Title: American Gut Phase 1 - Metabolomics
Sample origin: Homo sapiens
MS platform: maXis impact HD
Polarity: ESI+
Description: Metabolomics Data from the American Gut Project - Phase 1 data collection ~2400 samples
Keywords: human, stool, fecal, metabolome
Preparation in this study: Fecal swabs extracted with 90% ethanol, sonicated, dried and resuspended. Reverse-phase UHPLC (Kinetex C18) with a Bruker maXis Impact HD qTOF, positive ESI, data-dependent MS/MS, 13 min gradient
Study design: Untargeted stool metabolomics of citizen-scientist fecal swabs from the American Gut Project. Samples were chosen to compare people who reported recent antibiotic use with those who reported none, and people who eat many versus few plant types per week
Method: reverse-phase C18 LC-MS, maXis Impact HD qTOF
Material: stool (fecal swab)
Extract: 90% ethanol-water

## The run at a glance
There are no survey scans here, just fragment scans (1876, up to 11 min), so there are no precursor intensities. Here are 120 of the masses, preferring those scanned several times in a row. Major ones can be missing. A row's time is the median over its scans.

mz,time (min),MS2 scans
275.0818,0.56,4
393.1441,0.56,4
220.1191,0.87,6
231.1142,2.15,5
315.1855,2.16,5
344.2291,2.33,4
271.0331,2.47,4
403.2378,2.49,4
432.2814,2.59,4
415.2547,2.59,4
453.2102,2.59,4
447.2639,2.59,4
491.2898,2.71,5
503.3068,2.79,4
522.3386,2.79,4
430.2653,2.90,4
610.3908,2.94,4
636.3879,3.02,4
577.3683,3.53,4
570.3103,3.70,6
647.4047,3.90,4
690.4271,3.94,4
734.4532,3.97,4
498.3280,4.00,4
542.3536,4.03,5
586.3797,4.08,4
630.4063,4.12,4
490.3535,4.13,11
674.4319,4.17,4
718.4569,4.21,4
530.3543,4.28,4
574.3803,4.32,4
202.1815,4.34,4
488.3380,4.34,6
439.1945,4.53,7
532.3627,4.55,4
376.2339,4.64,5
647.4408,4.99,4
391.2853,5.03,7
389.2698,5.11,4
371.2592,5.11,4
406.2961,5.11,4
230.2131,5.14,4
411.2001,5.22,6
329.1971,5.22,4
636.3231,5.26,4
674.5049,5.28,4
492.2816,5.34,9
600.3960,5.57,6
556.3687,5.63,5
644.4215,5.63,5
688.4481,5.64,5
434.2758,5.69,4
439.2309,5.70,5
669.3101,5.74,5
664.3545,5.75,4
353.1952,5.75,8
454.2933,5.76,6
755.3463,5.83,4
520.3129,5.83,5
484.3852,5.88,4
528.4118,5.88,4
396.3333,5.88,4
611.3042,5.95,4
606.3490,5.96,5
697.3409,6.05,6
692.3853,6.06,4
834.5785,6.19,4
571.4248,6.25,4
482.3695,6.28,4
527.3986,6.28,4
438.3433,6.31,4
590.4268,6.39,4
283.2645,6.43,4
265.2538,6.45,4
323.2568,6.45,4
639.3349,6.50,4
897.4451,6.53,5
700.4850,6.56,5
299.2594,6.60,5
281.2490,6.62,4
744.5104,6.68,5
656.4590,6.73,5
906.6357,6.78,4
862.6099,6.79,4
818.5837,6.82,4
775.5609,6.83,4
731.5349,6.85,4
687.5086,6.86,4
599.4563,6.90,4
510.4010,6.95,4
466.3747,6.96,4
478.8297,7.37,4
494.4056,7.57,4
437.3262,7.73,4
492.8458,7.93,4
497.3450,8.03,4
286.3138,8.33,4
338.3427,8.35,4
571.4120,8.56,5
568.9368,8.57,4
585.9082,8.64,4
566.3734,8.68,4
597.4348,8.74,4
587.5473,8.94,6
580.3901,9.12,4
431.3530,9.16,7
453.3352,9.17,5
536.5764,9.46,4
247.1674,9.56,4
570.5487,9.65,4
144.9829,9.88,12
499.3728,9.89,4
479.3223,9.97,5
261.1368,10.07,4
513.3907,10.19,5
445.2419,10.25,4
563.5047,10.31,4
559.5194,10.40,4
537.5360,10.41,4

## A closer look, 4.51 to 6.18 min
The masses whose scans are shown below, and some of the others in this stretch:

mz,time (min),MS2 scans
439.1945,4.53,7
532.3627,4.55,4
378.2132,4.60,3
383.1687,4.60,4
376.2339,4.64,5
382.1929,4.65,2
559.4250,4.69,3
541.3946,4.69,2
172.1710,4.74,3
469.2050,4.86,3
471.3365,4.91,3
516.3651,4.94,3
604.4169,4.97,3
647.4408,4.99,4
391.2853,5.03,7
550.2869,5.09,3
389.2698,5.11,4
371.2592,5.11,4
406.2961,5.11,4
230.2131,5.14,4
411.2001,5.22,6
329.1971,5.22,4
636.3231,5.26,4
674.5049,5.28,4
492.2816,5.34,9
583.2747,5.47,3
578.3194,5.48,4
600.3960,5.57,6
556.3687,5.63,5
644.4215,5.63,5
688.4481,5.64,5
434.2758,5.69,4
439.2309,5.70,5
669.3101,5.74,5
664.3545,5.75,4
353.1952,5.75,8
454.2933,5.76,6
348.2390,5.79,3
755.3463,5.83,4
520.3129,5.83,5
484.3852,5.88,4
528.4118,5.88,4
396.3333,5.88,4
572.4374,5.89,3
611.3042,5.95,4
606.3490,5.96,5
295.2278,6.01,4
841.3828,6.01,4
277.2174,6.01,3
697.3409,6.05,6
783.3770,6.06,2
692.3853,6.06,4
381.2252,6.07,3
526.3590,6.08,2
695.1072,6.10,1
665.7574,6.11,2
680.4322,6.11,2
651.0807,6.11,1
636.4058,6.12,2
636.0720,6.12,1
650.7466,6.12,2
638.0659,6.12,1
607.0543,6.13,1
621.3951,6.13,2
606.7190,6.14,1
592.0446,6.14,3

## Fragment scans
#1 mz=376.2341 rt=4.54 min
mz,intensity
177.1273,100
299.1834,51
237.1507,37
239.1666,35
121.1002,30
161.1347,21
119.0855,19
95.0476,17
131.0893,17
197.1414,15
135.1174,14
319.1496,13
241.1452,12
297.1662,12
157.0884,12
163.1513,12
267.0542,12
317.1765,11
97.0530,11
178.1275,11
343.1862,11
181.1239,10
Ion formula probably C18H34NO7+. This scan alone may not settle the call.
Peaks: m/z 299.1834 C16H27O5+ (loss of C2H7NO2); m/z 241.1452 C16H19NO+•; m/z 239.1666 C17H21N+•; m/z 177.1273 C12H17O+; m/z 157.0884 C11H11N+•; m/z 135.1174 C10H15+; m/z 121.1002 C9H13+; m/z 119.0855 C9H11+

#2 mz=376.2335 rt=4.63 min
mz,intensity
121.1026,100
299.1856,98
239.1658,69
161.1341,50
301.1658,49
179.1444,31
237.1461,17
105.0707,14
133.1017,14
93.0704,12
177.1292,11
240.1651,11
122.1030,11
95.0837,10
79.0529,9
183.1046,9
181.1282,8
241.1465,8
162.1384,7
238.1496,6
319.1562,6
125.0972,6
Composition C18H34NO7+; not identified further. This scan alone may not settle the call.

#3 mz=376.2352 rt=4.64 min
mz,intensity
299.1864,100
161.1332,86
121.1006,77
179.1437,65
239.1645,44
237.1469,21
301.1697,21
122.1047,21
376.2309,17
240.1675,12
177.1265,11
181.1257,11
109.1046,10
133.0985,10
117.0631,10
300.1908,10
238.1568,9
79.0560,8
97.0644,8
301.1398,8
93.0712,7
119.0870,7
C18H34NO7+; most likely C18H30O7 as [M+NH4]+. No structure assigned. This scan alone may not settle the call.
Peaks: m/z 376.2309 C18H34NO7+ (precursor); m/z 299.1864 C16H27O5+ (loss of C2H7NO2); m/z 239.1645 C14H23O3+; m/z 179.1437 C12H19O+; m/z 177.1265 C12H17O+; m/z 121.1006 C9H13+; m/z 97.0644 C6H9O+

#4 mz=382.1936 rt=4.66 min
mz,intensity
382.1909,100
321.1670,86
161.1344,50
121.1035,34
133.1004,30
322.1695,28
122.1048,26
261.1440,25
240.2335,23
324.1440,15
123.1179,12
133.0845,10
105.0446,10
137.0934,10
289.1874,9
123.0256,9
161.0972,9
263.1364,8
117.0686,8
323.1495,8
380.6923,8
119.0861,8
Small ions: 119.0861 C9H11+, 105.0446 C6H5N2+. No formula scored well. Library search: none.

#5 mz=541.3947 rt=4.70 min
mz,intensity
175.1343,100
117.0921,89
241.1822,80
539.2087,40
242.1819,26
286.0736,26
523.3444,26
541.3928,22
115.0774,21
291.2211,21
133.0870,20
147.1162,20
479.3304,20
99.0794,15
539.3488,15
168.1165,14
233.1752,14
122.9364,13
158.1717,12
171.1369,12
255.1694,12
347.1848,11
Composition C27H57O10+; not identified further.

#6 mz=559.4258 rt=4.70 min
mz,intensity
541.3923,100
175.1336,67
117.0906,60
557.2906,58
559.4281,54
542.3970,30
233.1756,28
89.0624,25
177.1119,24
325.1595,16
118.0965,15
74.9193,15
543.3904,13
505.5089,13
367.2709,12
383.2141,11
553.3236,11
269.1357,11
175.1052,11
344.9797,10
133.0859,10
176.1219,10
No formula scored well. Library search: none.

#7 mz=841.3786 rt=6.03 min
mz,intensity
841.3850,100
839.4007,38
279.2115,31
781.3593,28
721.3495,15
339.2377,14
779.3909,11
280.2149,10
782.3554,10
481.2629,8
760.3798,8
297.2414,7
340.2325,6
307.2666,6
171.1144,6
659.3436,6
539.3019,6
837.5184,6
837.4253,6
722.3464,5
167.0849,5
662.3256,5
Ion formula probably C39H62NaO18+. Another ion of the same compound would help confirm this.

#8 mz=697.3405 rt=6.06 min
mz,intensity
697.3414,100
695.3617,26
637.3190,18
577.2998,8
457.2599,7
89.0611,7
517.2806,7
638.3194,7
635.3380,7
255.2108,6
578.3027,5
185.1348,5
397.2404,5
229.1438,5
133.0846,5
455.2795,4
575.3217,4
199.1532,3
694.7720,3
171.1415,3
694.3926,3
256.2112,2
Ion formula probably C33H54NaO14+. This scan alone may not settle the call.

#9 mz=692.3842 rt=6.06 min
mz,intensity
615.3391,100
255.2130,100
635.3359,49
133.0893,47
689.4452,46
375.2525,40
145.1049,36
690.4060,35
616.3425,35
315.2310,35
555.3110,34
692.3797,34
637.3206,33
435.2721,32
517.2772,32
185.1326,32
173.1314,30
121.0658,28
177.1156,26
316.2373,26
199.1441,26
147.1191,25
Ion formula probably C33H58NO14+. This scan alone may not settle the call.

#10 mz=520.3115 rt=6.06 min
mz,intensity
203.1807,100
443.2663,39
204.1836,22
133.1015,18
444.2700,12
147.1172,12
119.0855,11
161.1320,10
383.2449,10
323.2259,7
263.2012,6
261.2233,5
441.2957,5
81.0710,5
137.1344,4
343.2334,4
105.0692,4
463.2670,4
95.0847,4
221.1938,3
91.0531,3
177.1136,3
Composition C25H46NO10+; not identified further. This scan alone may not settle the call.

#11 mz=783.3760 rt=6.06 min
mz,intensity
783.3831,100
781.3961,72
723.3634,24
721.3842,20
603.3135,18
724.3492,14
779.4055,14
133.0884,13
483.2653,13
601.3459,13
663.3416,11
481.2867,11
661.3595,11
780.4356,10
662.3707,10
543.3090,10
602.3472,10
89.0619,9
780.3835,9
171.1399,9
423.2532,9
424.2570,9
Losses from the precursor: C6H12O6 to 603.3135. No formula scored well. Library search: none.

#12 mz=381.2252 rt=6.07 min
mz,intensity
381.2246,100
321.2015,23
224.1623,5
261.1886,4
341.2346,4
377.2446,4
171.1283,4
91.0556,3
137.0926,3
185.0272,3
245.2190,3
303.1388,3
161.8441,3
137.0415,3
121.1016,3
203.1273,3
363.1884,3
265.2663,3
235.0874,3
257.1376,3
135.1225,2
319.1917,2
Ion formula probably C19H34NaO6+. This scan alone may not settle the call.

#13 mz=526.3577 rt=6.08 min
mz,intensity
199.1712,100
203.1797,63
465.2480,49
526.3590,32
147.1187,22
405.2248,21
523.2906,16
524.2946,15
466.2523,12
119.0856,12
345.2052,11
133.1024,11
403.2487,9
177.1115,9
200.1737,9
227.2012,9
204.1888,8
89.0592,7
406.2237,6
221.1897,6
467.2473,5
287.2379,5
Small ions: 119.0856 C9H11+, 89.0592 C4H9O2+. No formula scored well. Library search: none.

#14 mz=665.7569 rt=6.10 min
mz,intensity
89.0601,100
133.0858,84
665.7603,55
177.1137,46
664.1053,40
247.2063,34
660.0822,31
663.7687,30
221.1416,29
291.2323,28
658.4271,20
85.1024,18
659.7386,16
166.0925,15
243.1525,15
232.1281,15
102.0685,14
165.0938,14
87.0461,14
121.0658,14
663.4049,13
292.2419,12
Small ions: 89.0601 C4H9O2+. No formula scored well. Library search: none.

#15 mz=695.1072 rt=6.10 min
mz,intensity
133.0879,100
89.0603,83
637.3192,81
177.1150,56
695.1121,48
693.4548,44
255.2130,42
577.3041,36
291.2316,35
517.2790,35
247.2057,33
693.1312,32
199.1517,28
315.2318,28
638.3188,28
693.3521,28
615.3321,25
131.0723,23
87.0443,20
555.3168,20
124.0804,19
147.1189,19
Small ions: 89.0603 C4H9O2+, 87.0443 C4H7O2+. No formula scored well. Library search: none.

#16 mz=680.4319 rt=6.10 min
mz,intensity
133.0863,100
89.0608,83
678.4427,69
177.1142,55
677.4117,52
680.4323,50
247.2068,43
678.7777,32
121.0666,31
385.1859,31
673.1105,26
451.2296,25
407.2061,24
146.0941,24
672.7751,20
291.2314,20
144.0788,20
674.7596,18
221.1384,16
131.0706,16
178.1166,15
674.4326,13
Small ions: 131.0706 C6H11O3+. No formula scored well. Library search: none.

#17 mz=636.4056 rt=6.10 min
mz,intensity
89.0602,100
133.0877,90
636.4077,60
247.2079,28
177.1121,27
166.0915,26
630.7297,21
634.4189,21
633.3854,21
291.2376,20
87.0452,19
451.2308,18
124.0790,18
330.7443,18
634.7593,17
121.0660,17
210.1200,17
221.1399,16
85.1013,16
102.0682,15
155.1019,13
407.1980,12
Small ions: 89.0602 C4H9O2+, 85.1013 C6H13+. No formula scored well. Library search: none.

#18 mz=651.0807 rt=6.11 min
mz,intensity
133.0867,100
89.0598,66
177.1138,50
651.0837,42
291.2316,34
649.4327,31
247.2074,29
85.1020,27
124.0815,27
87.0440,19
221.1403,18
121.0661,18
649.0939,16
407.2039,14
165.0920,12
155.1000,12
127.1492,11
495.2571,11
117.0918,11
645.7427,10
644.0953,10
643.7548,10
Small ions: 117.0918 C6H13O2+, 89.0598 C4H9O2+, 87.0440 C4H7O2+, 85.1020 C6H13+. No formula scored well. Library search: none.

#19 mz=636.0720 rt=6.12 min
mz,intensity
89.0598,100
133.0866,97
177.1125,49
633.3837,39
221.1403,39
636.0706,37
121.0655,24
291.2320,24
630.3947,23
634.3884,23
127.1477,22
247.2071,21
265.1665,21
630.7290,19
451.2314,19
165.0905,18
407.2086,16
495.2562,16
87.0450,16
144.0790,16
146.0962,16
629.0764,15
Small ions: 146.0962 C10H12N+, 127.1477 C9H19+, 121.0655 C8H9O+, 89.0598 C4H9O2+. No formula scored well. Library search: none.

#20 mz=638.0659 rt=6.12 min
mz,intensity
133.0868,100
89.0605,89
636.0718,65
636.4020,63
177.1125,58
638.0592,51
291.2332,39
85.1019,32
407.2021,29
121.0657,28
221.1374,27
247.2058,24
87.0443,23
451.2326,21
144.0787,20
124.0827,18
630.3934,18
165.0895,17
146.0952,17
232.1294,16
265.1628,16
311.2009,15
Small ions: 89.0605 C4H9O2+, 87.0443 C4H7O2+, 85.1019 C6H13+. No formula scored well. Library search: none.

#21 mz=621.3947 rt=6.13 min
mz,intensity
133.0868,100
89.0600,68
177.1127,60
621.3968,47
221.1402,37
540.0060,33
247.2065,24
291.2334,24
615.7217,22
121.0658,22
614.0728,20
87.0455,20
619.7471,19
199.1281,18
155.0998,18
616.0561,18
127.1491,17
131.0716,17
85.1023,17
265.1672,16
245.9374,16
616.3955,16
Small ions: 89.0600 C4H9O2+. No formula scored well. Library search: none.

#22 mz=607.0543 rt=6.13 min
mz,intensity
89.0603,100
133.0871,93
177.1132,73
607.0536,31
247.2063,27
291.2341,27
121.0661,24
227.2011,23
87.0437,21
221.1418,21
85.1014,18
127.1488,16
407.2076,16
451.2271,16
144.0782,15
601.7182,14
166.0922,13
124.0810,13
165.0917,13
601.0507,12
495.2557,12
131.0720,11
Small ions: 165.0917 C10H13O2+, 127.1488 C9H19+, 89.0603 C4H9O2+, 87.0437 C4H7O2+, 85.1014 C6H13+. No formula scored well. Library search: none.

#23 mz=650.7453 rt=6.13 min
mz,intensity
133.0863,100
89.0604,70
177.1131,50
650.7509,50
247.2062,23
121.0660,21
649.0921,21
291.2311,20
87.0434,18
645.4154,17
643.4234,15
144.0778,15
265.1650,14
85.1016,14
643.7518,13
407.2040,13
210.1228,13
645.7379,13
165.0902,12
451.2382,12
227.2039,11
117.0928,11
Small ions: 89.0604 C4H9O2+, 87.0434 C4H7O2+, 85.1016 C6H13+. No formula scored well. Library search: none.

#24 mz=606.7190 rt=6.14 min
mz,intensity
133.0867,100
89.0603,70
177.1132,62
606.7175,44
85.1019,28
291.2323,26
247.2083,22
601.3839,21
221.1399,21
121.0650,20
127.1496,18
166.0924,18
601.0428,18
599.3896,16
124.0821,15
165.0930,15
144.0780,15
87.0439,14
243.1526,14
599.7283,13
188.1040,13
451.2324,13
Small ions: 121.0650 C8H9O+, 89.0603 C4H9O2+, 87.0439 C4H7O2+, 85.1019 C6H13+. No formula scored well. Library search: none.

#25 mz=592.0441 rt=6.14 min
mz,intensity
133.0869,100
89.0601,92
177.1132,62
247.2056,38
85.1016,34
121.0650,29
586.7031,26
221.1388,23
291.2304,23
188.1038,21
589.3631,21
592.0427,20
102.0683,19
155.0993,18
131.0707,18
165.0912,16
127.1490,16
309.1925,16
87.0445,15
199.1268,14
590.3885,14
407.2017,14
Small ions: 131.0707 C6H11O3+, 121.0650 C8H9O+, 89.0601 C4H9O2+, 87.0445 C4H7O2+, 85.1016 C6H13+. No formula scored well. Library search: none.

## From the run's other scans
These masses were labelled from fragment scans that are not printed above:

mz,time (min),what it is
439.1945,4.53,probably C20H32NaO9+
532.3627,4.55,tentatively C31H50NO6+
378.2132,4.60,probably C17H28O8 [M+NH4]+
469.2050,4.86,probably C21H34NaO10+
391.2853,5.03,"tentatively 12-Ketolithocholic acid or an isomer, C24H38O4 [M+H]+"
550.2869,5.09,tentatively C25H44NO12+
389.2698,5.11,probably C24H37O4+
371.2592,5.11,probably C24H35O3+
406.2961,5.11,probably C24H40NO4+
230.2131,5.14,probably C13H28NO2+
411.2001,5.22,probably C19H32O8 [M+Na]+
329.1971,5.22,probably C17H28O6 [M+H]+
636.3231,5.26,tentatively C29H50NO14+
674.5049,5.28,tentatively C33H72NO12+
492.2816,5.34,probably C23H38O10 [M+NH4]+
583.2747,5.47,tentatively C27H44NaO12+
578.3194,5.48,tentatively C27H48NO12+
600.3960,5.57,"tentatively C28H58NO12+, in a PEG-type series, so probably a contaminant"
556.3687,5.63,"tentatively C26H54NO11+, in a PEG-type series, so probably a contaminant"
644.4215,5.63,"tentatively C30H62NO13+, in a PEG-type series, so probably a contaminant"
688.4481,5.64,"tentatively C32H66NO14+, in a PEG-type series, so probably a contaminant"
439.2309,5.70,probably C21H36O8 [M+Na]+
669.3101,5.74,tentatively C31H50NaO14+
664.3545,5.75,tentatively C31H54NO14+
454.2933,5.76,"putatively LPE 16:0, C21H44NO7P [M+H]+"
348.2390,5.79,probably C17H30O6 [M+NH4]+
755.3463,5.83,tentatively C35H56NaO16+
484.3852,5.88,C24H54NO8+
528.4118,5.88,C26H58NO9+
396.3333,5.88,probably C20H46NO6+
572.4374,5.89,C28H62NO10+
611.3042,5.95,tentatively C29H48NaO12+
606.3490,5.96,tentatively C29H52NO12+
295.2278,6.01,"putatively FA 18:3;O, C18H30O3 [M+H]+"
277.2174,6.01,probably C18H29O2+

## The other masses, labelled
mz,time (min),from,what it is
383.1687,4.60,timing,probably [M+Na]+ of the molecule that gives 378.2132 (C17H28O8)
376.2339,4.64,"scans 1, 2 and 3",probably C18H30O7 [M+NH4]+
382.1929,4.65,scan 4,unknown
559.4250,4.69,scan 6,unknown
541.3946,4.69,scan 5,probably C27H57O10+
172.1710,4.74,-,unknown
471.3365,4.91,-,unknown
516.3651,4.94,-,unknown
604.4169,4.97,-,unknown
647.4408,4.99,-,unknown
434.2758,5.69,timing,probably [M+NH4]+ of the molecule that gives 439.2309 (C21H36O8)
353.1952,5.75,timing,probably [M+Na]+ of the molecule that gives 348.2390 (C17H30O6)
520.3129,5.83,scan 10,probably C25H46NO10+
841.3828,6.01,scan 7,tentatively C39H62NaO18+
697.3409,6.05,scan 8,tentatively C33H54NaO14+
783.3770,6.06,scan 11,unknown
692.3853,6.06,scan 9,tentatively C33H58NO14+
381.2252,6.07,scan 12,tentatively C19H34NaO6+
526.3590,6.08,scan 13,unknown
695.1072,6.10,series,"probably an ethoxylated polymer, in a series with steps of C2H4O"
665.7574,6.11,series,"probably an ethoxylated polymer, in a series with steps of C2H4O"
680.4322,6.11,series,"probably an ethoxylated polymer, in a series with steps of C2H4O"
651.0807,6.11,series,"probably an ethoxylated polymer, in a series with steps of C2H4O"
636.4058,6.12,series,"probably an ethoxylated polymer, in a series with steps of C2H4O"
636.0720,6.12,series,"probably an ethoxylated polymer, in a series with steps of C2H4O"
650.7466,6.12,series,"probably an ethoxylated polymer, in a series with steps of C2H4O"
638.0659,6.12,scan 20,unknown
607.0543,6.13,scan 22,unknown
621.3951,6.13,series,"probably an ethoxylated polymer, in a series with steps of C2H4O"
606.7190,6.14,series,"probably an ethoxylated polymer, in a series with steps of C2H4O"
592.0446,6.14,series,"probably an ethoxylated polymer, in a series with steps of C2H4O"

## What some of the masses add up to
- At 4.60 min, 2 masses probably come from one molecule, C17H28O8: 378.2132 [M+NH4]+ and 383.1687 [M+Na]+.
- At 5.70 min, 2 masses probably come from one molecule, C21H36O8: 439.2309 [M+Na]+ and 434.2758 [M+NH4]+.
- At 5.79 min, 2 masses probably come from one molecule, C17H30O6: 348.2390 [M+NH4]+ and 353.1952 [M+Na]+.